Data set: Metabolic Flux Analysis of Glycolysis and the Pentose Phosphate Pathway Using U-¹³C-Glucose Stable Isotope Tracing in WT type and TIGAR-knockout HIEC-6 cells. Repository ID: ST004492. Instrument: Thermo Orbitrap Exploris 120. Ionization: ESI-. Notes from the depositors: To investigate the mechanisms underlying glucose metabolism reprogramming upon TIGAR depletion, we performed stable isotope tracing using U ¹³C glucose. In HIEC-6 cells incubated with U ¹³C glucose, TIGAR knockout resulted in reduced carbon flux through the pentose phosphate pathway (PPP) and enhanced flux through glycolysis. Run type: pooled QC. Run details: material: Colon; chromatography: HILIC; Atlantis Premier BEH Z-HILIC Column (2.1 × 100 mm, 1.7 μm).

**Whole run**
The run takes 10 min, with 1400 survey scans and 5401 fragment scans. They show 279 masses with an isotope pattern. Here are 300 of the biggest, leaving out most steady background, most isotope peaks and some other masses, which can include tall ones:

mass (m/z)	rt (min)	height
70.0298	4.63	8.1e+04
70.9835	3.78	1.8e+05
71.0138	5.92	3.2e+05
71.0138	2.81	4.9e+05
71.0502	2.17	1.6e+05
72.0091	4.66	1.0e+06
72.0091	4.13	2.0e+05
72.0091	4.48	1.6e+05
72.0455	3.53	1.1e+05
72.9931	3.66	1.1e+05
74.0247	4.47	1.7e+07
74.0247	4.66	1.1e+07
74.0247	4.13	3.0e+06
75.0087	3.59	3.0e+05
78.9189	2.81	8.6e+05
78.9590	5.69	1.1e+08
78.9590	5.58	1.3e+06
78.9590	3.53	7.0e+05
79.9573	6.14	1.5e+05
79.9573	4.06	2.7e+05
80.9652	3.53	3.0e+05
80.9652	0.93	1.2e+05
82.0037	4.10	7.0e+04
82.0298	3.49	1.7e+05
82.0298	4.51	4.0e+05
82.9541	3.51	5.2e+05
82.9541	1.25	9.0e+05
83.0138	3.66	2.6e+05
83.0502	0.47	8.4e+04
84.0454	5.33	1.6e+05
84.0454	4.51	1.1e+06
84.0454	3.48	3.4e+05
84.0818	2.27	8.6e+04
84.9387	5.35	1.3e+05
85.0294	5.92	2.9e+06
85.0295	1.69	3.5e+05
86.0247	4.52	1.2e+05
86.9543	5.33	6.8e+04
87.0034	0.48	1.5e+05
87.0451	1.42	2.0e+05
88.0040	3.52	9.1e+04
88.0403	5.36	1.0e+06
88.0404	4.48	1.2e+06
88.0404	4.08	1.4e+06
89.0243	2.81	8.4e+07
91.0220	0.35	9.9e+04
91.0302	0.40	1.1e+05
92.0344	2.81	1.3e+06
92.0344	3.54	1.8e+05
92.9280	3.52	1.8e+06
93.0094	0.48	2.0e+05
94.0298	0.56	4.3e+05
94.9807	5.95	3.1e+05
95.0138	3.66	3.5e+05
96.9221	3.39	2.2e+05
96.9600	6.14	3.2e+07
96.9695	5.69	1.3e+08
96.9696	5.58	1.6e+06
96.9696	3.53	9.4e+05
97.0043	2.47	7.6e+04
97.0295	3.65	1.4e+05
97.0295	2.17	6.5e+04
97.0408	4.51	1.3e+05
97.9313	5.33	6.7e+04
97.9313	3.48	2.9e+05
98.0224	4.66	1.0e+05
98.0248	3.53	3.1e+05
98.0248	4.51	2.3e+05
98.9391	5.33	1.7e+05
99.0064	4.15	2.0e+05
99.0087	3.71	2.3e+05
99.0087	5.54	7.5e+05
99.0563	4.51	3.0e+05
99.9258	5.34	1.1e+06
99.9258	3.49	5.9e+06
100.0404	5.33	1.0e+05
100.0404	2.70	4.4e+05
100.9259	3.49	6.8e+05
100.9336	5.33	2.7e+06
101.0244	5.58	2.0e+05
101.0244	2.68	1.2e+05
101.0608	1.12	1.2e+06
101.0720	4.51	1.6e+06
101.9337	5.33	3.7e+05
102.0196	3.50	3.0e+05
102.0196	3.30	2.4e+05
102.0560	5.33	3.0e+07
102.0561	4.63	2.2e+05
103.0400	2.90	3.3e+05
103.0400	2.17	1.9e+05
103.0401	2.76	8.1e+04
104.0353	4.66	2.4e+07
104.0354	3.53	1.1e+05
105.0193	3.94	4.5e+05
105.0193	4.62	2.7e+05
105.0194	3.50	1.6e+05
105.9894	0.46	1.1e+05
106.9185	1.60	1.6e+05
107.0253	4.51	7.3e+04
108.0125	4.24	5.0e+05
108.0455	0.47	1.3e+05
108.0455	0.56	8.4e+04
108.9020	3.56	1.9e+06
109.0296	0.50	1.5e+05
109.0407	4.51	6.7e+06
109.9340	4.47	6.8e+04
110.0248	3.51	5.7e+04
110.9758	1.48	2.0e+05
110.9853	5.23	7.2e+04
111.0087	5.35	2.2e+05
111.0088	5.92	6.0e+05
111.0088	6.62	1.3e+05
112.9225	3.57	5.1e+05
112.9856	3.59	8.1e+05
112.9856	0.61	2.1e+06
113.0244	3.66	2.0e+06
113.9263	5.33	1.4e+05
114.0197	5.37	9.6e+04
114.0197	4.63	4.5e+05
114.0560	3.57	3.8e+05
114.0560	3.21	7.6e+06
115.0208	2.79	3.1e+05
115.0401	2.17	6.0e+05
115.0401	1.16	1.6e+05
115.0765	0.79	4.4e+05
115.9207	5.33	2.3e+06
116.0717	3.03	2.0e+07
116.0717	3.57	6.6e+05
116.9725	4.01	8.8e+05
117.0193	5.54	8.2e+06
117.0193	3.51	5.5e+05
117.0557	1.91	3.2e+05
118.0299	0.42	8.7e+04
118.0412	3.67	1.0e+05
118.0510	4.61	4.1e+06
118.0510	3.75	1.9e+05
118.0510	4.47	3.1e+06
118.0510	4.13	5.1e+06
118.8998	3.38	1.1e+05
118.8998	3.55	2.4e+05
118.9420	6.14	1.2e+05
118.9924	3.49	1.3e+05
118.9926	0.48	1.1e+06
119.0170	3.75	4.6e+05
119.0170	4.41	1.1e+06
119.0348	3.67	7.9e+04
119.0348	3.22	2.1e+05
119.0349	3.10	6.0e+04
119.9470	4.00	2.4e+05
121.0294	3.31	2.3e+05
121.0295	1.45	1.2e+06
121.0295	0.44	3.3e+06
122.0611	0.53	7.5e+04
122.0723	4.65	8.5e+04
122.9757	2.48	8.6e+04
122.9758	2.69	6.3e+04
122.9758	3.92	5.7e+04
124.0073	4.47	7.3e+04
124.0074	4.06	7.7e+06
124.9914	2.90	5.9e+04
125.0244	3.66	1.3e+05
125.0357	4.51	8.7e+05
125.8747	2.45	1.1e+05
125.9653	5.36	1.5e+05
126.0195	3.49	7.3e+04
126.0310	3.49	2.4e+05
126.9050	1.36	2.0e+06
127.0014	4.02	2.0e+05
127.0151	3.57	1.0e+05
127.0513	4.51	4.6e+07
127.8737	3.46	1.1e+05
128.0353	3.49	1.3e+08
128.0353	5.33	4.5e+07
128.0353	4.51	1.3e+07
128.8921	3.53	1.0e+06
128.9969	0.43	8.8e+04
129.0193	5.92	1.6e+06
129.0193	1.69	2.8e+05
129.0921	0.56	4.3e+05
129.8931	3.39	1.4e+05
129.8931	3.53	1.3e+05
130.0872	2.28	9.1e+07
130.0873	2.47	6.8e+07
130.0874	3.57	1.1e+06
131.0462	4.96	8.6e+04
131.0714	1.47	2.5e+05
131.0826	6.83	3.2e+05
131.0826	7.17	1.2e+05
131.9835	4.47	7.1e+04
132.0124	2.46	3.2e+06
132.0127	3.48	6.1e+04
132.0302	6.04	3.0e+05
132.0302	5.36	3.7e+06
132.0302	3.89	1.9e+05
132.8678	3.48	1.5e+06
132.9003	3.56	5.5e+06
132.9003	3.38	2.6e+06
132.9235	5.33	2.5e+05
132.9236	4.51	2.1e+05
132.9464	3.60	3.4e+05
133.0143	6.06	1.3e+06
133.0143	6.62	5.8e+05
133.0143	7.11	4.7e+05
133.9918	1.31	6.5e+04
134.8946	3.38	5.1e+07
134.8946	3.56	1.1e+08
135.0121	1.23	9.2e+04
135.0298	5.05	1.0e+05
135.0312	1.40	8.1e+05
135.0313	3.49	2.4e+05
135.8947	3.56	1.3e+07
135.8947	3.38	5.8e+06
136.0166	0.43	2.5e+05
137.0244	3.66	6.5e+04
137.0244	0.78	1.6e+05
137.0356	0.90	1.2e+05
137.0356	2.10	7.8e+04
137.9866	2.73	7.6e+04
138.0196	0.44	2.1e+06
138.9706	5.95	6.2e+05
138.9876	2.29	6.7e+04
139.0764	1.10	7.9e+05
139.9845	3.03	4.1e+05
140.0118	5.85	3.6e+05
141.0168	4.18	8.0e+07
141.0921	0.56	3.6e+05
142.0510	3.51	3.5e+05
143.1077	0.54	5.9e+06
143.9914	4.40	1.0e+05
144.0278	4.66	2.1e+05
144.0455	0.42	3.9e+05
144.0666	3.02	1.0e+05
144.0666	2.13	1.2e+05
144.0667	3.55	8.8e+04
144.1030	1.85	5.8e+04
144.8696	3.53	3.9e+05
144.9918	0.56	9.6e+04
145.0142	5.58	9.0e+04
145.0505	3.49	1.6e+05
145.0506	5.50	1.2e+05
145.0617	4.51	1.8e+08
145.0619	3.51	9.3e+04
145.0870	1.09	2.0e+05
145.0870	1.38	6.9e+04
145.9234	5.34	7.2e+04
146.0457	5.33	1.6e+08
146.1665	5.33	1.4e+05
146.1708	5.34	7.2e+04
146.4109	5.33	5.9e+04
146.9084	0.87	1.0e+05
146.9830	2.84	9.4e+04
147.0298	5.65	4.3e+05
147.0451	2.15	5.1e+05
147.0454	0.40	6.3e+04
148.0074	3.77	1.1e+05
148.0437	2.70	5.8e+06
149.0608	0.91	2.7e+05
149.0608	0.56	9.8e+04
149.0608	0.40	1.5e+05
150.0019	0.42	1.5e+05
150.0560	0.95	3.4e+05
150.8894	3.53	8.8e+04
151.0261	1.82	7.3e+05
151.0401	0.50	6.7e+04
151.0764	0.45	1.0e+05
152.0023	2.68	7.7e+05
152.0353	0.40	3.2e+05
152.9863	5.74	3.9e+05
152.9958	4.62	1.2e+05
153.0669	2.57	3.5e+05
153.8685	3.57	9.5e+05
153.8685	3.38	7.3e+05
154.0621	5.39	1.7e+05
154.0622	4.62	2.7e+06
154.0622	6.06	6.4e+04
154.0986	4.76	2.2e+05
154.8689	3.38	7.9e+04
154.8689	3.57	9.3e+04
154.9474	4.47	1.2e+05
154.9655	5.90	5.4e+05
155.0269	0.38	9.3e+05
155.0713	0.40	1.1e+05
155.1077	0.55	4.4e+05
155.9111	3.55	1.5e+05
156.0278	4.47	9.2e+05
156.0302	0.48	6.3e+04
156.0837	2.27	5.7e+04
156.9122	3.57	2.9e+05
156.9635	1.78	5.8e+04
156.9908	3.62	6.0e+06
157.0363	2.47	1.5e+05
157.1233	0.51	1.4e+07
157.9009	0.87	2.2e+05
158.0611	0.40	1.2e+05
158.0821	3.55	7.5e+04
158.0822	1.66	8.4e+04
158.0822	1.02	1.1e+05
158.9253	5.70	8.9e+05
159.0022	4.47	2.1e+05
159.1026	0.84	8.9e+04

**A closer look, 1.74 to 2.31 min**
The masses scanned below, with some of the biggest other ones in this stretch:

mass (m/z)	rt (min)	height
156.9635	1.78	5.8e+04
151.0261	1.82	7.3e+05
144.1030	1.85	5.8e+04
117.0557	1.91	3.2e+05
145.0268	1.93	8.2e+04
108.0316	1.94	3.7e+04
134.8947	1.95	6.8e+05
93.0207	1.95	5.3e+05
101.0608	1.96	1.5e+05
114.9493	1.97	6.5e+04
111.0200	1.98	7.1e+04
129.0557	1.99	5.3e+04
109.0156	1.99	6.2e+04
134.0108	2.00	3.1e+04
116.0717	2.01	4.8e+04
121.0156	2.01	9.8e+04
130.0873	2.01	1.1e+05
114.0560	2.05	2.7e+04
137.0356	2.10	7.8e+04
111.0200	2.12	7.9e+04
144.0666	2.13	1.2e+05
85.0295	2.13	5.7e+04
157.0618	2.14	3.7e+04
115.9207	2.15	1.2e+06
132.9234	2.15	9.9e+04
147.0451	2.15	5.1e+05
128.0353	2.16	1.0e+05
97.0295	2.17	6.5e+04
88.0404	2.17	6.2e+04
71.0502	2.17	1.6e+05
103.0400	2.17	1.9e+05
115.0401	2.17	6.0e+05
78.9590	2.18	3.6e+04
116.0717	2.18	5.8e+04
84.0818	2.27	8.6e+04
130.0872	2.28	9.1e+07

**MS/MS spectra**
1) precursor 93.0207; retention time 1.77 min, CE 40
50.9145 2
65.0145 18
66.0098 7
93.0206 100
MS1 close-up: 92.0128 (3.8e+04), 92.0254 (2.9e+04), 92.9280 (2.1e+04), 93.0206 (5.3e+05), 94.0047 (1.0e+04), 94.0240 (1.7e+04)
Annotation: C3HN4-; most likely C3H2N4 as [M-H]-. No structure assigned.

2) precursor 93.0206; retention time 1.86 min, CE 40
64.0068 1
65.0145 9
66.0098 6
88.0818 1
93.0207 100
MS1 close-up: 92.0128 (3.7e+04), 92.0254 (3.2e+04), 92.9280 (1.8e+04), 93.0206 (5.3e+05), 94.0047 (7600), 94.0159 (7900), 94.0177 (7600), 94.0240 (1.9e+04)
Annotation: C3HN4-; most likely C3H2N4 as [M-H]-. No structure assigned.

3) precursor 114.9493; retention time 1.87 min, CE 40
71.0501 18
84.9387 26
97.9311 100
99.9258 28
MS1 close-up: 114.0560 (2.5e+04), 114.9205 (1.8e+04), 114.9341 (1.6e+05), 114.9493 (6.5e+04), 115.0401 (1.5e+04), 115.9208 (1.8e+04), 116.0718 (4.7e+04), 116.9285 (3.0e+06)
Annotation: Reads as inorganic or metal-containing ion. Confidence 0.80. The spectrum may be mixed.

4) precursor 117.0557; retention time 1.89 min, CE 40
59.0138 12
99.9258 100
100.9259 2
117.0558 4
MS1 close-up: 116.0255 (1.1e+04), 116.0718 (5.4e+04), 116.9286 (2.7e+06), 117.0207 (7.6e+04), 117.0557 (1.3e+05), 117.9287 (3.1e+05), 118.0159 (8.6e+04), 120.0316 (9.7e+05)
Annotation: Composition C5H9O3-; not identified further. This scan alone may not settle the call. The spectrum may be mixed.

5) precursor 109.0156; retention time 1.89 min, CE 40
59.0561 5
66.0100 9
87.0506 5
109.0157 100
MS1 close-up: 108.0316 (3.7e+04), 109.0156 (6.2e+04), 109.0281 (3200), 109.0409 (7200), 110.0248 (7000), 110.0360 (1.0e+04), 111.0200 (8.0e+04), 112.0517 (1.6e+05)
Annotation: C3HN4O-; most likely C3H2N4O as [M-H]-. No structure assigned.

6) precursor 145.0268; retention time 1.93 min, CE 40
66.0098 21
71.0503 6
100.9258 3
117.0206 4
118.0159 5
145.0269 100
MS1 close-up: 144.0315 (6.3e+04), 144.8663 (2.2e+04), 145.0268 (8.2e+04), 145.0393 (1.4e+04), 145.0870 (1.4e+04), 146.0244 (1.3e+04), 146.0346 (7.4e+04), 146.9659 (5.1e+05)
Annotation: C5HN6-; most likely C5H2N6 as [M-H]-. No structure assigned. The spectrum may be mixed.

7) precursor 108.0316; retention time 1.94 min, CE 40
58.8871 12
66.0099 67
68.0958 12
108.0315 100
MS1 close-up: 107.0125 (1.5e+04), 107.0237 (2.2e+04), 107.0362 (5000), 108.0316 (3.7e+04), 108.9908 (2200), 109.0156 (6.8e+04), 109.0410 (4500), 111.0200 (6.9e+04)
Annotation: C3H2N5-; most likely C3H3N5 as [M-H]-. No structure assigned. Confidence 0.93.

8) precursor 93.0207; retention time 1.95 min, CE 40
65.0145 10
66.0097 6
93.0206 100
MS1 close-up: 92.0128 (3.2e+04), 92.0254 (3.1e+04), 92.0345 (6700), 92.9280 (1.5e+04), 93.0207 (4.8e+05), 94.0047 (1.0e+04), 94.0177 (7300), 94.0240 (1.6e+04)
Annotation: C3HN4-; most likely C3H2N4 as [M-H]-. No structure assigned.

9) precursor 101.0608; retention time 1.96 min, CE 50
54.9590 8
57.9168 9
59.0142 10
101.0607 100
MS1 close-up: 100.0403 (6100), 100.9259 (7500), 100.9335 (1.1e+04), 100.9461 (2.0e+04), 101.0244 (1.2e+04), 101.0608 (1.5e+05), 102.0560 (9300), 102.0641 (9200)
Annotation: C5H9O2-; most likely C5H10O2 as [M-H]-. No structure assigned.

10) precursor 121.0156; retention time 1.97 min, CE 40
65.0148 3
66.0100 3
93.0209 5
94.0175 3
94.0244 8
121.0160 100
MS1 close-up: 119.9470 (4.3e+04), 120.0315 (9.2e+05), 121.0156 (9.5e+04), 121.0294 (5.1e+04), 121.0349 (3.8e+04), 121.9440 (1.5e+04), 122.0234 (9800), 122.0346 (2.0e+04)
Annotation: Ion formula probably C4HN4O-. The spectrum may be mixed.

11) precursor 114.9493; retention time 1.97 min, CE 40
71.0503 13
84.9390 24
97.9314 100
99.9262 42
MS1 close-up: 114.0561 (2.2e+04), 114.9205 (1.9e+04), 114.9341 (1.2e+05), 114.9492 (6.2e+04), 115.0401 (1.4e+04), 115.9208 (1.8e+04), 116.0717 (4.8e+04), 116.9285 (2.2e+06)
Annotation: Reads as inorganic or metal-containing ion. Confidence 0.80. The spectrum may be mixed.

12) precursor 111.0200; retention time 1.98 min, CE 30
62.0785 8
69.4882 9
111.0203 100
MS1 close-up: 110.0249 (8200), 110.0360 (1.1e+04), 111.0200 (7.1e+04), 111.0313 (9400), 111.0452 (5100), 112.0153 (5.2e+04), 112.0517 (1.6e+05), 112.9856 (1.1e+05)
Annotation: Composition C4H3N2O2-; not identified further. This scan alone may not settle the call.

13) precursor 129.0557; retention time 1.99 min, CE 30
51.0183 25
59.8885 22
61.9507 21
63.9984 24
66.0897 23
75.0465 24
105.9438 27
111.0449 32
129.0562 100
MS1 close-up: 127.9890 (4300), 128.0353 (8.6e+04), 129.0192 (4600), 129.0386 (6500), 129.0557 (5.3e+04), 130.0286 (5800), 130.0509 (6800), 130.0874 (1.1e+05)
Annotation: Composition C6H9O3-; not identified further.

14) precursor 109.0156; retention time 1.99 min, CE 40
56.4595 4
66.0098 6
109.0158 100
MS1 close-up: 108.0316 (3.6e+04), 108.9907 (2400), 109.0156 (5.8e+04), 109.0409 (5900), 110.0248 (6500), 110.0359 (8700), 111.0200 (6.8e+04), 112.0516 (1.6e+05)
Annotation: Ion formula probably C3HN4O-. This scan alone may not settle the call. Confidence 0.70.

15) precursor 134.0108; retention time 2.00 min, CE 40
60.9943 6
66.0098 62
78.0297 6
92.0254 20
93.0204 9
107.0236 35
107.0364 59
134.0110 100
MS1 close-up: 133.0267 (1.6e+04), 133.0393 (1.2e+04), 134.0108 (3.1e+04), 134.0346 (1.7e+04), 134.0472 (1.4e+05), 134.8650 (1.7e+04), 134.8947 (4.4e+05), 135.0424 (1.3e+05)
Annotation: No formula scored well. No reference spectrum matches. The spectrum may be mixed.

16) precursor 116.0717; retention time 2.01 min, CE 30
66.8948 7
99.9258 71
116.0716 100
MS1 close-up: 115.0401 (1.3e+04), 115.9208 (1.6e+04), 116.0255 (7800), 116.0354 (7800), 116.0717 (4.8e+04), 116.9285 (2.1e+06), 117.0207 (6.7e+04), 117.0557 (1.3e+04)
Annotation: Composition C5H10NO2-; not identified further. This scan alone may not settle the call.

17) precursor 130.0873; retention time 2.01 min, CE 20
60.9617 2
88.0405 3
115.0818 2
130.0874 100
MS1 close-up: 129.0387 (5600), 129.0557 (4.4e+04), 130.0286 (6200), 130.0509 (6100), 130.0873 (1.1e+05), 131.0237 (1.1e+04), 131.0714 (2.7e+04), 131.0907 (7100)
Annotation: Composition C6H12NO2-; not identified further.

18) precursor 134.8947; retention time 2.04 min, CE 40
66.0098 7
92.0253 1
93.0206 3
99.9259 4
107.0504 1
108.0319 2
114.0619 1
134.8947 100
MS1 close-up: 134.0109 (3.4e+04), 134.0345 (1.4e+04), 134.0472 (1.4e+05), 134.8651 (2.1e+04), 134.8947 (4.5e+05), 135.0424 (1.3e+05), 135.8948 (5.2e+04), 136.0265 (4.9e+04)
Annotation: No formula scored well. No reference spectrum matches.

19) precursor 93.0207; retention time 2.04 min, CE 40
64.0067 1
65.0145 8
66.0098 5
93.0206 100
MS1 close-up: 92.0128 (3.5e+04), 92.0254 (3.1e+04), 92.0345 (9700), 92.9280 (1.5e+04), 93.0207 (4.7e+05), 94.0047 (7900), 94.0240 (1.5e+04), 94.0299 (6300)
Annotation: C3HN4-; most likely C3H2N4 as [M-H]-. No structure assigned.

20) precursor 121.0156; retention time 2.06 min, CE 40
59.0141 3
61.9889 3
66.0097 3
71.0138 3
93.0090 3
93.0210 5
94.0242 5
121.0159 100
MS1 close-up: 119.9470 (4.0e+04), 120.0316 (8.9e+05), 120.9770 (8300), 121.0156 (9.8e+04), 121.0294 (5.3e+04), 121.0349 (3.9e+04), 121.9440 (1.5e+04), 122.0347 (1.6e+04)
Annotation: Ion formula probably C4HN4O-. This scan alone may not settle the call. The spectrum may be mixed.

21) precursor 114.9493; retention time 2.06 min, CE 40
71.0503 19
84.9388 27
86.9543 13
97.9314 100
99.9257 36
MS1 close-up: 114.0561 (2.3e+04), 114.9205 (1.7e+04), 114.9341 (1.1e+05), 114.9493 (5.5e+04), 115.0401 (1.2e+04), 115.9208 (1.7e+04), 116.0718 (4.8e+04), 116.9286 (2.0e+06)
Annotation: Reads as inorganic or metal-containing ion. Confidence 0.80. The spectrum may be mixed.

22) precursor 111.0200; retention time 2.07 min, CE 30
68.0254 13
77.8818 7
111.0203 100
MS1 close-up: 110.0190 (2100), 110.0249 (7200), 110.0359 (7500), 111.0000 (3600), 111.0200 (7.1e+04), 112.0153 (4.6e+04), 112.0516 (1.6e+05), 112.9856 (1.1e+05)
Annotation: Ion formula probably C4H3N2O2-. This scan alone may not settle the call.

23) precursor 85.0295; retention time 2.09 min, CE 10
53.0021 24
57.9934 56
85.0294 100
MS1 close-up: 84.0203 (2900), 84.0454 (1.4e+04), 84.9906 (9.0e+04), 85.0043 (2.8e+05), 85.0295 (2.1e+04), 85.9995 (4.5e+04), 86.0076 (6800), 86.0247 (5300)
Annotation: Composition C4H5O2-; not identified further. Another ion of the same compound would help confirm this. The spectrum may be mixed.

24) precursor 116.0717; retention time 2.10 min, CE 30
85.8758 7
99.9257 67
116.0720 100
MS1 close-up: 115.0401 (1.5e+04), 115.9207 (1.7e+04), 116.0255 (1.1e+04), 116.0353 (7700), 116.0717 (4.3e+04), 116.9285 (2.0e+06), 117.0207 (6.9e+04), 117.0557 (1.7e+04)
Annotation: Composition C5H10NO2-; not identified further. This scan alone may not settle the call.

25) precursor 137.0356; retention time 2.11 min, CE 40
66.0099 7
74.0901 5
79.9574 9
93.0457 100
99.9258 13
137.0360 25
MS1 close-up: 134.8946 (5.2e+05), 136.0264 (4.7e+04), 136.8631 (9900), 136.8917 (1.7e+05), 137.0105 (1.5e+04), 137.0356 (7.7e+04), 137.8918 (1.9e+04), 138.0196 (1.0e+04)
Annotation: C6H5N2O2-; most likely C6H6N2O2 as [M-H]-. No structure assigned. Confidence 0.98.
Peak assignments:
93.0457 = C5H5N2- (loss of CO2)
137.0360 = C6H5N2O2- (precursor)
Chance of each structure for C6H6N2O2 [M-H]-:
Urocanic acid, O=C(O)C=Cc1cnc[nH]1: 34%
6-aminonicotinic acid, Nc1ccc(C(=O)O)cn1: 4%
something else: 62%

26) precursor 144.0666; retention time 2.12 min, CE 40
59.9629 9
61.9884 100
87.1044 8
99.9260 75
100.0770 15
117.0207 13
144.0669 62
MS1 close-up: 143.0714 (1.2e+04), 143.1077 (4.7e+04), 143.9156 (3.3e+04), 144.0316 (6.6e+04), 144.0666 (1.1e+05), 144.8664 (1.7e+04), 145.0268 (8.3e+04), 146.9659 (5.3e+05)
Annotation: Composition C6H10NO3-; not identified further. Confidence 0.98.
Peak assignments:
100.0770 = C5H10NO- (loss of CO2)
144.0669 = C6H10NO3- (precursor)

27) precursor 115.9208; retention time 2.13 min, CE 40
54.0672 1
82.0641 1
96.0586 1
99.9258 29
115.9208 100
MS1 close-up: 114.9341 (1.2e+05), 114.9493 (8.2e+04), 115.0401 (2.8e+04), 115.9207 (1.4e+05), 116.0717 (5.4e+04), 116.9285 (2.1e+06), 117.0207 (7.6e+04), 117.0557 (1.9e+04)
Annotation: Reads as inorganic or metal-containing ion. Confidence 0.65.

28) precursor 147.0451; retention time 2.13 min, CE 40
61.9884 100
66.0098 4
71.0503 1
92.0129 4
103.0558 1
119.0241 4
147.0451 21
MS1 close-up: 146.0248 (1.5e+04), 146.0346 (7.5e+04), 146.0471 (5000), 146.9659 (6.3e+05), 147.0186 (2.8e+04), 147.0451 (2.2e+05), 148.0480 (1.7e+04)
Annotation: Ion formula probably C9H7O2-. Much of the strong signal is not assigned to this ion. The spectrum may be mixed.

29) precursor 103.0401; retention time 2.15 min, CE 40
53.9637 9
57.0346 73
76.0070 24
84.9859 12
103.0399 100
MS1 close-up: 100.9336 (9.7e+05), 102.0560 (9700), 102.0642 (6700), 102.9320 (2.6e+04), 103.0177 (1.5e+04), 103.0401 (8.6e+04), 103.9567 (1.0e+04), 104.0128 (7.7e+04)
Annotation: Composition C4H7O3-; not identified further. Confidence 1.00.
Peak assignments:
57.0346 = C3H5O- (loss of CH2O2)
103.0399 = C4H7O3- (precursor)

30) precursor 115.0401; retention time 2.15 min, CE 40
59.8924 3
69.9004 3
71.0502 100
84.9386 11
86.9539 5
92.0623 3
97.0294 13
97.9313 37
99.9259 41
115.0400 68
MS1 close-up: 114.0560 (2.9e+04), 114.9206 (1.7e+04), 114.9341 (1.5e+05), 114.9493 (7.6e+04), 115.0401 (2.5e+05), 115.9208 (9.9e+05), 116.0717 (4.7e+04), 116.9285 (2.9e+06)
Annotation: C5H7O3-; most likely C5H8O3 as [M-H]-. No structure assigned. Confidence 0.95.
Peak assignments:
71.0502 = C4H7O- (loss of CO2)
97.0294 = C5H5O2- (loss of H2O)
115.0400 = C5H7O3- (precursor)
Chance of each structure for C5H8O3 [M-H]-:
3-Oxopentanoic acid, CCC(=O)CC(=O)O: 29%
Levulinic acid, CC(=O)CCC(=O)O: 10%
5-oxopentanoate, O=CCCCC(=O)O: 7%
2-hydroxy-3-methylbut-3-enoic acid, C=C(C)C(O)C(=O)O: 5%
something else: 49%

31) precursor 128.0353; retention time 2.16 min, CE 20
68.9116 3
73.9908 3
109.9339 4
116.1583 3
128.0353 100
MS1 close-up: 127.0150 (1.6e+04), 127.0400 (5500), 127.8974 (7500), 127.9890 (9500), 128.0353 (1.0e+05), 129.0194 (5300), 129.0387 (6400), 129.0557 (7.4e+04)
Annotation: Ion formula probably C5H6NO3-.

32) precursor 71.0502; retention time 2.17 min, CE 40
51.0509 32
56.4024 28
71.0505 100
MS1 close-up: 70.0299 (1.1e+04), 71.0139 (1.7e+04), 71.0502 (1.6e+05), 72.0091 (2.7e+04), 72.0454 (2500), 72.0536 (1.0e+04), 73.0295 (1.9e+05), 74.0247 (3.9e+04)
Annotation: Composition C4H7O-; not identified further. Possibly formed in the source.

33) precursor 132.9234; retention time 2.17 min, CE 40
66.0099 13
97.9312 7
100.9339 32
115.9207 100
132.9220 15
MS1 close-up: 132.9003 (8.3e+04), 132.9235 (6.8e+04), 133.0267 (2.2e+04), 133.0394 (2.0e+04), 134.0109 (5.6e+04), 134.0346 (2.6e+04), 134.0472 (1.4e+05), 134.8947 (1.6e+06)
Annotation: Reads as inorganic or metal-containing ion. Confidence 0.65. The spectrum may be mixed.

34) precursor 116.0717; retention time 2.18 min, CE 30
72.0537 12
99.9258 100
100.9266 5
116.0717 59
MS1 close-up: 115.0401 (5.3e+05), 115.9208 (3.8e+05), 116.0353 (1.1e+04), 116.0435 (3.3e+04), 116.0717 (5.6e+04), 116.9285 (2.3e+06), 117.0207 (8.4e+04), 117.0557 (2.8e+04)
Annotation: Ion formula probably C5H10NO2-. The spectrum may be mixed.

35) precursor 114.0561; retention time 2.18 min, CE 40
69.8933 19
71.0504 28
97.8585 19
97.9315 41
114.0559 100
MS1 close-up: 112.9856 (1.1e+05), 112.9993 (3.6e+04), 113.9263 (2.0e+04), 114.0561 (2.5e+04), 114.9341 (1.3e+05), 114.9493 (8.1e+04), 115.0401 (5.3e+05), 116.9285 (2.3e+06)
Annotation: Composition C5H8NO2-; not identified further. The spectrum may be mixed.

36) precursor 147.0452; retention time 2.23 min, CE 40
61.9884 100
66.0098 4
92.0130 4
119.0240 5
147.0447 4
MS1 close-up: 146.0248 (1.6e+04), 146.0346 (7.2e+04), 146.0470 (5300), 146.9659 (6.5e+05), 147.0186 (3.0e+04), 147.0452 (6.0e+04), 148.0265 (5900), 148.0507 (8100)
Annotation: Ion formula probably C9H7O2-. Much of the strong signal is not assigned to this ion. The spectrum may be mixed.

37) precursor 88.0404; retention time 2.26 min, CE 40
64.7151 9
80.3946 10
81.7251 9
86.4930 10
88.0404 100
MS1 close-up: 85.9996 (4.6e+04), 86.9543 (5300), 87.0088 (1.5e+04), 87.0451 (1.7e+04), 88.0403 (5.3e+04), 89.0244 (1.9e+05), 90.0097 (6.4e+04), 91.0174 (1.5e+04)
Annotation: Ion formula probably C3H6NO2-. This scan alone may not settle the call.

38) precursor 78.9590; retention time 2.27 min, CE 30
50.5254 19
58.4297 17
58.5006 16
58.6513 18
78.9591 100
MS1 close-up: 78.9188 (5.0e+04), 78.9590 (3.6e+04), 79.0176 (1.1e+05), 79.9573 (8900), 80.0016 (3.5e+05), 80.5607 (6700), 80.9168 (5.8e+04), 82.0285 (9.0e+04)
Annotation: Composition O3P-; not identified further. Possibly formed in the source. The spectrum may be mixed.

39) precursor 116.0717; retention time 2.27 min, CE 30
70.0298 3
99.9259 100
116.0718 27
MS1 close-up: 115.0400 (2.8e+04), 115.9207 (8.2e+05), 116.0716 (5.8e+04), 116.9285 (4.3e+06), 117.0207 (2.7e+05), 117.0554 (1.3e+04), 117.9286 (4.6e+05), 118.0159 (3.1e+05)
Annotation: Ion formula probably C5H10NO2-. This scan alone may not settle the call. The spectrum may be mixed.

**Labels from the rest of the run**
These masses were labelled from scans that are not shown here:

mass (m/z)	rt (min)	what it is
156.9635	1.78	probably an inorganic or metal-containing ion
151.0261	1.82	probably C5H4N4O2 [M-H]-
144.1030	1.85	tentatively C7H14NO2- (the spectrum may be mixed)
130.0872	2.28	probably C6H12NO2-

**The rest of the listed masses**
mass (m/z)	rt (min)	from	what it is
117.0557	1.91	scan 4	probably C5H9O3- (the spectrum may be mixed)
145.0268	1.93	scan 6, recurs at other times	probably C5H2N6 [M-H]- (the spectrum may be mixed) (perhaps background, or a peak's tail)
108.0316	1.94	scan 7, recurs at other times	probably C3H3N5 [M-H]- (perhaps background, or a peak's tail)
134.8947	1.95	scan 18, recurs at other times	unassigned (perhaps background, or a peak's tail)
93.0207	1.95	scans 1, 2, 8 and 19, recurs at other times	probably C3H2N4 [M-H]- (perhaps background, or a peak's tail)
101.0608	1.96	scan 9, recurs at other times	probably C5H10O2 [M-H]- (perhaps background, or a peak's tail)
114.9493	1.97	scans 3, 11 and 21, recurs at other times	probably an inorganic or metal-containing ion (perhaps background, or a peak's tail)
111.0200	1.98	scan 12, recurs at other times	probably C4H3N2O2- (perhaps background, or a peak's tail)
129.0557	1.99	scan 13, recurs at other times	probably C6H9O3- (perhaps background, or a peak's tail)
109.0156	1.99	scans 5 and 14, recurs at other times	probably C3H2N4O [M-H]- (perhaps background, or a peak's tail)
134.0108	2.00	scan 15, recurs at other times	unassigned (perhaps background, or a peak's tail)
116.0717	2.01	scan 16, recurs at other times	probably C5H10NO2- (perhaps background, or a peak's tail)
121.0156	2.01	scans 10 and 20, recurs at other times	tentatively C4HN4O- (the spectrum may be mixed) (perhaps background, or a peak's tail)
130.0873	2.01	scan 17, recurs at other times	probably C6H12NO2- (perhaps background, or a peak's tail)
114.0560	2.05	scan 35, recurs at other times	probably C5H8NO2- (the spectrum may be mixed) (perhaps background, or a peak's tail)
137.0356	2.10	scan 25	probably C6H6N2O2 [M-H]-
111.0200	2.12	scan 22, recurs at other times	tentatively C4H3N2O2- (perhaps background, or a peak's tail)
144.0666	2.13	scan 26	C6H10NO3-
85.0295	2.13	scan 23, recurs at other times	probably C4H5O2- (the spectrum may be mixed) (perhaps background, or a peak's tail)
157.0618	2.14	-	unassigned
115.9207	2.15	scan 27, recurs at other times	probably an inorganic or metal-containing ion (perhaps background, or a peak's tail)
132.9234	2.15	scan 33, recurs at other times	probably an inorganic or metal-containing ion (perhaps background, or a peak's tail)
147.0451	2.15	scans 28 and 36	tentatively C9H7O2- (the spectrum may be mixed)
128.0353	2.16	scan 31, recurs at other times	tentatively C5H6NO3- (perhaps background, or a peak's tail)
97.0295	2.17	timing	probably [M-H-H2O]- of the molecule that gives 115.0401 (C5H8O3)
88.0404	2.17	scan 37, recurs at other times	tentatively C3H6NO2- (perhaps background, or a peak's tail)
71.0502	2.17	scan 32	probably C4H7O-
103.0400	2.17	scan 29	C4H7O3-
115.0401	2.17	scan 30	probably C5H8O3 [M-H]-
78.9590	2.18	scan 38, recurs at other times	probably O3P- (the spectrum may be mixed) (perhaps background, or a peak's tail)
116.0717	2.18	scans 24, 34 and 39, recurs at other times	probably C5H10NO2- (perhaps background, or a peak's tail)
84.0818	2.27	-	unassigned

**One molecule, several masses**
- At 2.17 min, 2 masses probably come from one molecule, C5H8O3: 115.0401 [M-H]- and 97.0295 [M-H-H2O]-.